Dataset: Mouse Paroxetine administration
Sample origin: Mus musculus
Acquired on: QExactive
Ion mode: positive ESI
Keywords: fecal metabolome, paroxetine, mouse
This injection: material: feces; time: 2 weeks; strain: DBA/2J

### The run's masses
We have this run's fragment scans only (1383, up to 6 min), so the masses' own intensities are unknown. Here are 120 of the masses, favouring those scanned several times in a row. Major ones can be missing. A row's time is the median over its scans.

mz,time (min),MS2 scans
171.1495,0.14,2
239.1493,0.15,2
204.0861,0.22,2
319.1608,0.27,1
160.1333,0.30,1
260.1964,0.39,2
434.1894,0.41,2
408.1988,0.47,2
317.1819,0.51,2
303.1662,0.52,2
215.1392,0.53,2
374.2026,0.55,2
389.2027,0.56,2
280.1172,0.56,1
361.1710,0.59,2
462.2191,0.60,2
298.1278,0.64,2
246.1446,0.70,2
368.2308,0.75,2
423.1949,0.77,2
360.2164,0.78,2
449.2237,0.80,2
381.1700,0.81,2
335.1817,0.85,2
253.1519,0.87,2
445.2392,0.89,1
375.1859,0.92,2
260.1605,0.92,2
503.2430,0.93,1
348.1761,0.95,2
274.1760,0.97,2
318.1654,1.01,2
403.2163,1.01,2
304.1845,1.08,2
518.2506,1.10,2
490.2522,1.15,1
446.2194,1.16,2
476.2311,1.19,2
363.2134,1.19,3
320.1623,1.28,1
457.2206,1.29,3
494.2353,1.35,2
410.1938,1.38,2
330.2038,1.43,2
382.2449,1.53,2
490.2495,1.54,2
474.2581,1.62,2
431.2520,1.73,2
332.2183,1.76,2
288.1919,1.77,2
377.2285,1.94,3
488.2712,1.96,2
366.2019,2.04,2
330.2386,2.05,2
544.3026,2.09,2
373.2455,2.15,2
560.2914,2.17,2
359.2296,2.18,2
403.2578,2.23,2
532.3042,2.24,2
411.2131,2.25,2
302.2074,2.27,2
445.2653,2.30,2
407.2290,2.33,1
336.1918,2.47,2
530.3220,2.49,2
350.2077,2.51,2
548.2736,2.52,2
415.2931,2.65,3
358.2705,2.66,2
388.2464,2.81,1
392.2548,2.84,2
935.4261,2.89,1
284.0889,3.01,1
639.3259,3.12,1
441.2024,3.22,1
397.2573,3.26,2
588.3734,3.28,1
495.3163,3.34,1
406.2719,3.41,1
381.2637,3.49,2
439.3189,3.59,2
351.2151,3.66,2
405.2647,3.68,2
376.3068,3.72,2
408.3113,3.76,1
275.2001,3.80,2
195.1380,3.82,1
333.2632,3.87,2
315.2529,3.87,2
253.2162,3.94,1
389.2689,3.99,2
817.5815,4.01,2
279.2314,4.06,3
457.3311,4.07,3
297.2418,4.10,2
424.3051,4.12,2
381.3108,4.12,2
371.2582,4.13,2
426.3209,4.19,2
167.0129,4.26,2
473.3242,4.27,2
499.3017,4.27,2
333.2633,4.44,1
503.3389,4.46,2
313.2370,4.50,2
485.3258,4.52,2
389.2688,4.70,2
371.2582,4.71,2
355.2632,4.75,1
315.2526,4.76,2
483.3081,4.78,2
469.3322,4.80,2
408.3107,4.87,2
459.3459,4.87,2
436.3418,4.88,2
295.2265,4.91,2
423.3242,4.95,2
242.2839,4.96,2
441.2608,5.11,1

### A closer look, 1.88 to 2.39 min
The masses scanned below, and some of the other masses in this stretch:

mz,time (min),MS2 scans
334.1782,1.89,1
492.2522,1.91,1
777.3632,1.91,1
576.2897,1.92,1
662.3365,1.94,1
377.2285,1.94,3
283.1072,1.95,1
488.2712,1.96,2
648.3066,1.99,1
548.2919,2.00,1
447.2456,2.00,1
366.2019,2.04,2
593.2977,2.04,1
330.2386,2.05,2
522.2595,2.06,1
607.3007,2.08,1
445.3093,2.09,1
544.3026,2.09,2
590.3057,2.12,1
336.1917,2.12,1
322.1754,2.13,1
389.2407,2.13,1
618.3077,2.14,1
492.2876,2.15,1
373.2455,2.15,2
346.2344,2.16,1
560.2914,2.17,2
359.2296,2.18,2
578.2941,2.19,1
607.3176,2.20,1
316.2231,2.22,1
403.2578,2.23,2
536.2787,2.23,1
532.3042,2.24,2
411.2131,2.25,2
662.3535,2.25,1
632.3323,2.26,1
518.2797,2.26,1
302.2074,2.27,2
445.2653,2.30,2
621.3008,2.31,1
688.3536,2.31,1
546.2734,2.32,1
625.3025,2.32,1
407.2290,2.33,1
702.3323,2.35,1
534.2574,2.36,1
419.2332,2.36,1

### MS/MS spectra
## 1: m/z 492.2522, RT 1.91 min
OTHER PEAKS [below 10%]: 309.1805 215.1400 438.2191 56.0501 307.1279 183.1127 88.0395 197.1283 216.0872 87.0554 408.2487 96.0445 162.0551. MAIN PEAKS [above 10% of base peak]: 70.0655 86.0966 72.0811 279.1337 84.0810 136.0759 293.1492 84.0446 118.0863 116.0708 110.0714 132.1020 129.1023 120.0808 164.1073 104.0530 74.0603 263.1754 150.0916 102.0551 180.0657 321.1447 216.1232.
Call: Small ions: 118.0863 C5H12NO2+, 116.0708 C5H10NO2+, 102.0551 C4H8NO2+, 88.0395 C3H6NO2+, 87.0554 C3H7N2O+, 86.0966 C5H12N+, 84.0810 C5H10N+, 84.0446 C4H6NO+, 74.0603 C3H8NO+, 72.0811 C4H10N+, 70.0655 C4H8N+, 56.0501 C3H6N+. Candidate ion formulas, none certain: C25H38N3O5S+, score 0.09. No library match.

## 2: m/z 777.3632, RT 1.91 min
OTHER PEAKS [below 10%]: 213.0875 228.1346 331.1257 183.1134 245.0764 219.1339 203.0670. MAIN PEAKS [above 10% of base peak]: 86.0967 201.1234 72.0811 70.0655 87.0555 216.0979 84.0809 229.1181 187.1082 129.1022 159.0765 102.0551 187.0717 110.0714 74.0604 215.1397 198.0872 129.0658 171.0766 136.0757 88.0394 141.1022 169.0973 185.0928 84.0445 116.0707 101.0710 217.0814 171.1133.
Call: Small ions: 159.0765 C6H11N2O3+, 129.0658 C5H9N2O2+, 116.0707 C5H10NO2+, 102.0551 C4H8NO2+, 101.0710 C4H9N2O+, 88.0394 C3H6NO2+, 87.0555 C3H7N2O+, 86.0967 C5H12N+, 84.0809 C5H10N+, 84.0445 C4H6NO+, 74.0604 C3H8NO+, 72.0811 C4H10N+, 70.0655 C4H8N+. Formula: undetermined. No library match.

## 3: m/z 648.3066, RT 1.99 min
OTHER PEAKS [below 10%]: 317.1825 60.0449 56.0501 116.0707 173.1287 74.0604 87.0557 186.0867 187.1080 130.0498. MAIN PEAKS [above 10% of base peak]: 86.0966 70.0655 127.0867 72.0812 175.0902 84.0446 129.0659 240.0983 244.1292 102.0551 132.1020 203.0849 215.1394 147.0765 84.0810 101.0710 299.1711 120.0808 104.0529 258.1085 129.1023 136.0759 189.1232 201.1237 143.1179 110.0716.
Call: Small ions: 147.0765 C5H11N2O3+, 130.0498 C5H8NO3+, 129.0659 C5H9N2O2+, 116.0707 C5H10NO2+, 102.0551 C4H8NO2+, 101.0710 C4H9N2O+, 87.0557 C3H7N2O+, 86.0966 C5H12N+, 84.0810 C5H10N+, 84.0446 C4H6NO+, 74.0604 C3H8NO+, 72.0812 C4H10N+, 70.0655 C4H8N+, 60.0449 C2H6NO+, 56.0501 C3H6N+. Formula: undetermined. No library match.

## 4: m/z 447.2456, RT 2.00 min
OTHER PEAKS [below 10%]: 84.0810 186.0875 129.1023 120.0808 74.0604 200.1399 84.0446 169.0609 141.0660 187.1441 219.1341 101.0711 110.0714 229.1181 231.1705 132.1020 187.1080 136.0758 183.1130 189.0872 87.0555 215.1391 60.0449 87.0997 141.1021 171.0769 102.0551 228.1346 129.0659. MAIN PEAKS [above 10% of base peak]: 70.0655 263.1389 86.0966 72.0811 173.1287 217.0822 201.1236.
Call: Likely formula C19H34N4O8 ([M+H]+, ion C19H35N4O8+).
Peak formulas, by exact mass: 60.0449 C2H6NO+; 70.0655 C4H8N+; 72.0811 C4H10N+; 74.0604 C3H8NO+; 84.0446 C4H6NO+; 84.0810 C5H10N+; 86.0966 C5H12N+; 87.0555 C3H7N2O+; 101.0711 C4H9N2O+; 110.0714 C5H8N3+; 132.1020 C6H14NO2+; 136.0758 C8H10NO+; 141.0660 C6H9N2O2+; 169.0609 C7H9N2O3+; 173.1287 C8H17N2O2+; 183.1130 C9H15N2O2+; 186.0875 C7H12N3O3+; 187.1080 C8H15N2O3+; 187.1441 C9H19N2O2+; 189.0872 C7H13N2O4+; 200.1399 C9H18N3O2+; 201.1236 C9H17N2O3+; 215.1391 C10H19N2O3+; 217.0822 C8H13N2O5+; 219.1341 C9H19N2O4+; 229.1181 C10H17N2O4+; 231.1705 C11H23N2O3+

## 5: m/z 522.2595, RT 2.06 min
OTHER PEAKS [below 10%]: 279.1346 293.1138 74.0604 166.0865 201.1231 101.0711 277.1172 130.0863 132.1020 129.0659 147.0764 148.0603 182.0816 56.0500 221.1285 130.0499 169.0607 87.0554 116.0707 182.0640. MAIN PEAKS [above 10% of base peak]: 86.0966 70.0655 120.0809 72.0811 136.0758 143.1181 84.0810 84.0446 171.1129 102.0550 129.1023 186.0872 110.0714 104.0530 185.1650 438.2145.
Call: Small ions: 169.0607 C7H9N2O3+, 147.0764 C5H11N2O3+, 130.0499 C5H8NO3+, 129.0659 C5H9N2O2+, 116.0707 C5H10NO2+, 102.0550 C4H8NO2+, 101.0711 C4H9N2O+, 87.0554 C3H7N2O+, 86.0966 C5H12N+, 84.0810 C5H10N+, 84.0446 C4H6NO+, 74.0604 C3H8NO+, 72.0811 C4H10N+, 70.0655 C4H8N+, 56.0500 C3H6N+. Formula: undetermined. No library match.

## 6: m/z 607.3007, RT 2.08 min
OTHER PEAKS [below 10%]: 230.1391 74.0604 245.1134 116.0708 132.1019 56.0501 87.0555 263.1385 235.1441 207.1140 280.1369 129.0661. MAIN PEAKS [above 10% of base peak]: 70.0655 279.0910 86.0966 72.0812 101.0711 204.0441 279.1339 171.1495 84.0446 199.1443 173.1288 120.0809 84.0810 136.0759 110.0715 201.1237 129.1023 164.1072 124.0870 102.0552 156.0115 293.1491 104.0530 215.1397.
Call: Small ions: 116.0708 C5H10NO2+, 102.0552 C4H8NO2+, 101.0711 C4H9N2O+, 87.0555 C3H7N2O+, 86.0966 C5H12N+, 84.0810 C5H10N+, 84.0446 C4H6NO+, 74.0604 C3H8NO+, 72.0812 C4H10N+, 70.0655 C4H8N+, 56.0501 C3H6N+. Formula: undetermined. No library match.

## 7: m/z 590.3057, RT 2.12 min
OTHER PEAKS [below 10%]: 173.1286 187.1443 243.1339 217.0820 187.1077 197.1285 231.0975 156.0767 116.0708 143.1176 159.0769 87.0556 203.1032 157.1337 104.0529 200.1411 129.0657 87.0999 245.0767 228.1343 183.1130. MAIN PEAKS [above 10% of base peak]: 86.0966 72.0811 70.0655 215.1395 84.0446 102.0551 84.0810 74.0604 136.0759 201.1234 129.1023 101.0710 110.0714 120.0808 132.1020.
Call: Small ions: 156.0767 C6H10N3O2+, 129.0657 C5H9N2O2+, 116.0708 C5H10NO2+, 102.0551 C4H8NO2+, 101.0710 C4H9N2O+, 87.0556 C3H7N2O+, 86.0966 C5H12N+, 84.0810 C5H10N+, 84.0446 C4H6NO+, 74.0604 C3H8NO+, 72.0811 C4H10N+, 70.0655 C4H8N+. Formula: undetermined. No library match.

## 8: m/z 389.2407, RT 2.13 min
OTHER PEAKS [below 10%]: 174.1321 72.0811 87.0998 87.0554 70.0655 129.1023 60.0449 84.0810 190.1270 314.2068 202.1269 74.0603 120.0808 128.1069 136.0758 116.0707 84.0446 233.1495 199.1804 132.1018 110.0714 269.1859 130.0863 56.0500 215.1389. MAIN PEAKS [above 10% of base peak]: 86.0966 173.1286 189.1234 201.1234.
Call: Likely formula C17H32N4O6 ([M+H]+, ion C17H33N4O6+).
Ranked candidates for C17H32N4O6 [M+H]+: CC(C)CC(NC(=O)C(N)CO)C(=O)NC(CC(C)C)C(=O)NCC(=O)O (in silico) (0.12); CCC(C)C(NC(=O)C(N)CO)C(=O)NC(CC(C)C)C(=O)NCC(=O)O (in silico) (0.03); something else (0.85)
Peak formulas, by exact mass: 70.0655 C4H8N+; 72.0811 C4H10N+; 86.0966 C5H12N+; 87.0554 C3H7N2O+; 173.1286 C8H17N2O2+; 189.1234 C8H17N2O3+; 201.1234 C9H17N2O3+

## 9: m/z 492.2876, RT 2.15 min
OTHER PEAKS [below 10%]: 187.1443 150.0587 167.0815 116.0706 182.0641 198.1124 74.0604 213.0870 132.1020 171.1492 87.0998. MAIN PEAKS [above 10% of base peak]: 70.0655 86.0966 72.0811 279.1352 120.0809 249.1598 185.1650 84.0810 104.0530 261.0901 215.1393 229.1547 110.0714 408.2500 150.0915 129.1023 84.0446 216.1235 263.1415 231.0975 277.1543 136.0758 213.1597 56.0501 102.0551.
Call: Small ions: 116.0706 C5H10NO2+, 102.0551 C4H8NO2+, 86.0966 C5H12N+, 84.0810 C5H10N+, 84.0446 C4H6NO+, 74.0604 C3H8NO+, 72.0811 C4H10N+, 70.0655 C4H8N+, 56.0501 C3H6N+. Formula: undetermined. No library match.

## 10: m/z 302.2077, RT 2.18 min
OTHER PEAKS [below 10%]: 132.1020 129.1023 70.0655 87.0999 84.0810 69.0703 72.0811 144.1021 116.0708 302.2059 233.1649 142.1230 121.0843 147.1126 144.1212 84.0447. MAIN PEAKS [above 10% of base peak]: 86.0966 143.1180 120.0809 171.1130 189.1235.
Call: Likely formula C14H27N3O4 ([M+H]+, ion C14H28N3O4+).
Peak formulas, by exact mass: 69.0703 C5H9+; 70.0655 C4H8N+; 84.0810 C5H10N+; 86.0966 C5H12N+; 132.1020 C6H14NO2+; 143.1180 C7H15N2O+; 171.1130 C8H15N2O2+; 189.1235 C8H17N2O3+; 302.2059 C14H28N3O4+ precursor

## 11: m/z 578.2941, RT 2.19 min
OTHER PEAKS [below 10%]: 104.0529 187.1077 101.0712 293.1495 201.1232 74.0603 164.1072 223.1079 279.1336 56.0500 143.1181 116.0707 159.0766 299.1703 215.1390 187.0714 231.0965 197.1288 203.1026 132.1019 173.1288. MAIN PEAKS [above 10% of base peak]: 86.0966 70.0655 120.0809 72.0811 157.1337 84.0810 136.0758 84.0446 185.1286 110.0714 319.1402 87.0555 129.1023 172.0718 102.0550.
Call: Likely formula C26H39N7O8 ([M+H]+, ion C26H40N7O8+).
Peak formulas, by exact mass: 56.0500 C3H6N+; 70.0655 C4H8N+; 72.0811 C4H10N+; 74.0603 C3H8NO+; 84.0446 C4H6NO+; 84.0810 C5H10N+; 86.0966 C5H12N+; 87.0555 C3H7N2O+; 101.0712 C4H9N2O+; 102.0550 C4H8NO2+; 110.0714 C5H8N3+; 116.0707 C5H10NO2+; 132.1019 C6H14NO2+; 136.0758 C8H10NO+; 143.1181 C7H15N2O+; 157.1337 C8H17N2O+; 159.0766 C6H11N2O3+; 164.1072 C10H14NO+; 172.0718 C6H10N3O3+; 173.1288 C8H17N2O2+; 185.1286 C9H17N2O2+; 187.0714 C7H11N2O4+; 187.1077 C8H15N2O3+; 197.1288 C10H17N2O2+; 201.1232 C9H17N2O3+; 203.1026 C8H15N2O4+; 215.1390 C10H19N2O3+; 223.1079 C11H15N2O3+; 279.1336 C14H19N2O4+

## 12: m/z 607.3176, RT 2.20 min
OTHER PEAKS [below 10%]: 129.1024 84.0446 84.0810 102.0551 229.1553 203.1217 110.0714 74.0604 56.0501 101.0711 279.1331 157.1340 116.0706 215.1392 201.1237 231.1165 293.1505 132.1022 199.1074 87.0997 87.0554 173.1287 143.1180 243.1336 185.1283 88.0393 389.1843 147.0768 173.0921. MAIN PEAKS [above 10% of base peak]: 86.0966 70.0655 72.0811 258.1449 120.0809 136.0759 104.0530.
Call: Small ions: 157.1340 C8H17N2O+, 116.0706 C5H10NO2+, 102.0551 C4H8NO2+, 101.0711 C4H9N2O+, 86.0966 C5H12N+, 84.0810 C5H10N+, 84.0446 C4H6NO+, 74.0604 C3H8NO+, 72.0811 C4H10N+, 70.0655 C4H8N+, 56.0501 C3H6N+. Formula: undetermined. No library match.

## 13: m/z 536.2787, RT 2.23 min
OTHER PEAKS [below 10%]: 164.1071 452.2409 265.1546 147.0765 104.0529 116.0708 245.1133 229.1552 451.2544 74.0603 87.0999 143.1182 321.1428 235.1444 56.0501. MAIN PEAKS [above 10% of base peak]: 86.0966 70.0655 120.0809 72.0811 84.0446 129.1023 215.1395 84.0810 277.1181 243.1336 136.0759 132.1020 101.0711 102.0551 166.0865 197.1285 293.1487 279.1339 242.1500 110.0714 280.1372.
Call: Small ions: 147.0765 C5H11N2O3+, 143.1182 C7H15N2O+, 116.0708 C5H10NO2+, 102.0551 C4H8NO2+, 101.0711 C4H9N2O+, 86.0966 C5H12N+, 84.0810 C5H10N+, 84.0446 C4H6NO+, 74.0603 C3H8NO+, 72.0811 C4H10N+, 70.0655 C4H8N+. Formula: undetermined. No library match.

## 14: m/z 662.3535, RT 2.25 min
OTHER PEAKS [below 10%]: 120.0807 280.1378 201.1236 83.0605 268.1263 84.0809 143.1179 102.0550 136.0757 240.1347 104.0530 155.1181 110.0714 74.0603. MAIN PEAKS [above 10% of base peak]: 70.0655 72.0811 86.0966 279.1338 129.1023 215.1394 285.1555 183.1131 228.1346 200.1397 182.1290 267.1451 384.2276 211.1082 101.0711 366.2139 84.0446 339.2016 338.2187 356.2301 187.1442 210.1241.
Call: Likely formula C31H47N7O9 ([M+H]+, ion C31H48N7O9+).
Ranked candidates for C31H47N7O9 [M+H]+: CC(C)C(NC(=O)C(N)CCC(N)=O)C(=O)NCC(=O)NC(C(=O)N1CCCC1C(=O)NC(Cc1ccc(O)cc1)C(=O)O)C(C)C (in silico) (0.19); something else (0.81)
Peak formulas, by exact mass: 70.0655 C4H8N+; 72.0811 C4H10N+; 74.0603 C3H8NO+; 83.0605 C4H7N2+; 84.0446 C4H6NO+; 84.0809 C5H10N+; 86.0966 C5H12N+; 101.0711 C4H9N2O+; 102.0550 C4H8NO2+; 110.0714 C5H8N3+; 136.0757 C8H10NO+; 143.1179 C7H15N2O+; 155.1181 C8H15N2O+; 182.1290 C9H16N3O+; 183.1131 C9H15N2O2+; 187.1442 C9H19N2O2+; 200.1397 C9H18N3O2+; 201.1236 C9H17N2O3+; 210.1241 C10H16N3O2+; 211.1082 C10H15N2O3+; 215.1394 C10H19N2O3+; 228.1346 C10H18N3O3+; 240.1347 C11H18N3O3+; 268.1263 C7H18N5O6+; 279.1338 C14H19N2O4+; 384.2276 C22H30N3O3+

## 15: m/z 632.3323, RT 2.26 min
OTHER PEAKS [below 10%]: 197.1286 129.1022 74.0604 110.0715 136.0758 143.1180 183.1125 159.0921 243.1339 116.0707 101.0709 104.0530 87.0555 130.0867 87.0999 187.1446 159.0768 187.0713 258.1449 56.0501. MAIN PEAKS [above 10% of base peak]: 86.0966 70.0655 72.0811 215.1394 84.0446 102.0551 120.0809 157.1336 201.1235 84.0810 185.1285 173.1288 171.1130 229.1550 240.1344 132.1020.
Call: Small ions: 159.0921 C10H11N2+, 130.0867 C6H12NO2+, 116.0707 C5H10NO2+, 102.0551 C4H8NO2+, 101.0709 C4H9N2O+, 87.0555 C3H7N2O+, 86.0966 C5H12N+, 84.0810 C5H10N+, 84.0446 C4H6NO+, 74.0604 C3H8NO+, 72.0811 C4H10N+, 70.0655 C4H8N+. Formula: undetermined. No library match.

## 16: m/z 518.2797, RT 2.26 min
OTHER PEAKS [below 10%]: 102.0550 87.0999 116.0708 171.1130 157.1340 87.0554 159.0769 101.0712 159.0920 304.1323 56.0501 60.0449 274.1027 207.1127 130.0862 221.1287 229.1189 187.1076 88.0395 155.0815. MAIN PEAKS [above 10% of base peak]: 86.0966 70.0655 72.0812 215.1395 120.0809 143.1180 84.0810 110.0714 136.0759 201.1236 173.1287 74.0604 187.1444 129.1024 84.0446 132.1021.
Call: Best ion formula, uncertain: C22H40N5O9+. The call may need more than this one scan.
Peak formulas, by exact mass: 56.0501 C3H6N+; 60.0449 C2H6NO+; 70.0655 C4H8N+; 72.0812 C4H10N+; 74.0604 C3H8NO+; 84.0446 C4H6NO+; 84.0810 C5H10N+; 86.0966 C5H12N+; 87.0554 C3H7N2O+; 88.0395 C3H6NO2+; 101.0712 C4H9N2O+; 102.0550 C4H8NO2+; 110.0714 C5H8N3+; 116.0708 C5H10NO2+; 130.0862 C6H12NO2+; 132.1021 C6H14NO2+; 136.0759 C8H10NO+; 143.1180 C7H15N2O+; 155.0815 C7H11N2O2+; 157.1340 C8H17N2O+; 159.0769 C6H11N2O3+; 159.0920 C10H11N2+; 171.1130 C8H15N2O2+; 173.1287 C8H17N2O2+; 187.1076 C8H15N2O3+; 187.1444 C9H19N2O2+; 201.1236 C9H17N2O3+; 207.1127 C11H15N2O2+; 215.1395 C10H19N2O3+; 221.1287 C12H17N2O2+; 229.1189 C10H17N2O4+; 274.1027 C10H16N3O6+

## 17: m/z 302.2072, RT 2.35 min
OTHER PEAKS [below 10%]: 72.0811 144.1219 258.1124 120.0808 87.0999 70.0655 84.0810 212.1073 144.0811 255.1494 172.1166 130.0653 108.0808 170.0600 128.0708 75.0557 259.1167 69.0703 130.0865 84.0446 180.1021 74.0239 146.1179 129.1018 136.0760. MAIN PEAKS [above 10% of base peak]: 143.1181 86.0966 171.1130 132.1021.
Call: Likely formula C14H27N3O4 ([M+H]+, ion C14H28N3O4+).
Ranked candidates for C14H27N3O4 [M+H]+: Gly-Ile-Ile, CCC(C)C(NC(=O)C(NC(=O)CN)C(C)CC)C(=O)O (0.17); Gly-Leu-Ile, CCC(C)C(NC(=O)C(CC(C)C)NC(=O)CN)C(=O)O (0.05); Gly-Ile-Leu, CCC(C)C(NC(=O)CN)C(=O)NC(CC(C)C)C(=O)O (0.04); something else (0.74)
Peak formulas, by exact mass: 72.0811 C4H10N+; 86.0966 C5H12N+; 132.1021 C6H14NO2+; 143.1181 C7H15N2O+; 171.1130 C8H15N2O2+

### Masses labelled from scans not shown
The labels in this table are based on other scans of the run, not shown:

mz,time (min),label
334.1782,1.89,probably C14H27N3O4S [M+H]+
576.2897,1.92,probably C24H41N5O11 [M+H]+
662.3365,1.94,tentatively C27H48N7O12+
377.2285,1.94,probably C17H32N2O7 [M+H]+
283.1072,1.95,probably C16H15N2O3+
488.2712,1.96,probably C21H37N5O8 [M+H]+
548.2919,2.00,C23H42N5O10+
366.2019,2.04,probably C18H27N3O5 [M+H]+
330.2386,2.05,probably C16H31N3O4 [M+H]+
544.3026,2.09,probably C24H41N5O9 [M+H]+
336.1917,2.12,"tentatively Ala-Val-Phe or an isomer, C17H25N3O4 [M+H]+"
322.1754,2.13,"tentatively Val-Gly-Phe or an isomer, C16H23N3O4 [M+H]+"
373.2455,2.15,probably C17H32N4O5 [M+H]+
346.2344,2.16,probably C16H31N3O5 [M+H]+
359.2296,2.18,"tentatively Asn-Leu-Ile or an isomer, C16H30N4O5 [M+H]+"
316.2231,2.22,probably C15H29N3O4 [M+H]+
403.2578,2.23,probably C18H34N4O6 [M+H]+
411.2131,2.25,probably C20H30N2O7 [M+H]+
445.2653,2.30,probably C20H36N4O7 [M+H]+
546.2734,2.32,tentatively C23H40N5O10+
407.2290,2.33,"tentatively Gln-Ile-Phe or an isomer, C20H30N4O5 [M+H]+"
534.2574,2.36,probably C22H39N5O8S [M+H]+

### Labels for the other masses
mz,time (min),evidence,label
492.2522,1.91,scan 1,unknown
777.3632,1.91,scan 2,unknown
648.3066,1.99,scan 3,unknown
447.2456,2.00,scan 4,probably C19H34N4O8 [M+H]+
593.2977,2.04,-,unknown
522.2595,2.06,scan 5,unknown
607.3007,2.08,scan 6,unknown
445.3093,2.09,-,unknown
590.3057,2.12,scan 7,unknown
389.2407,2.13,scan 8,probably C17H32N4O6 [M+H]+
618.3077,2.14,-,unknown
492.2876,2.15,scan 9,unknown
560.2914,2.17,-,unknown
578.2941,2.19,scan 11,probably C26H39N7O8 [M+H]+
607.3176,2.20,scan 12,unknown
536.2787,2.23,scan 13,unknown
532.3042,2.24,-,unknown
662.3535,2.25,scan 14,probably C31H47N7O9 [M+H]+
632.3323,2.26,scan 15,unknown
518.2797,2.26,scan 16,tentatively C22H40N5O9+
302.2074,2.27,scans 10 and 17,probably C14H27N3O4 [M+H]+
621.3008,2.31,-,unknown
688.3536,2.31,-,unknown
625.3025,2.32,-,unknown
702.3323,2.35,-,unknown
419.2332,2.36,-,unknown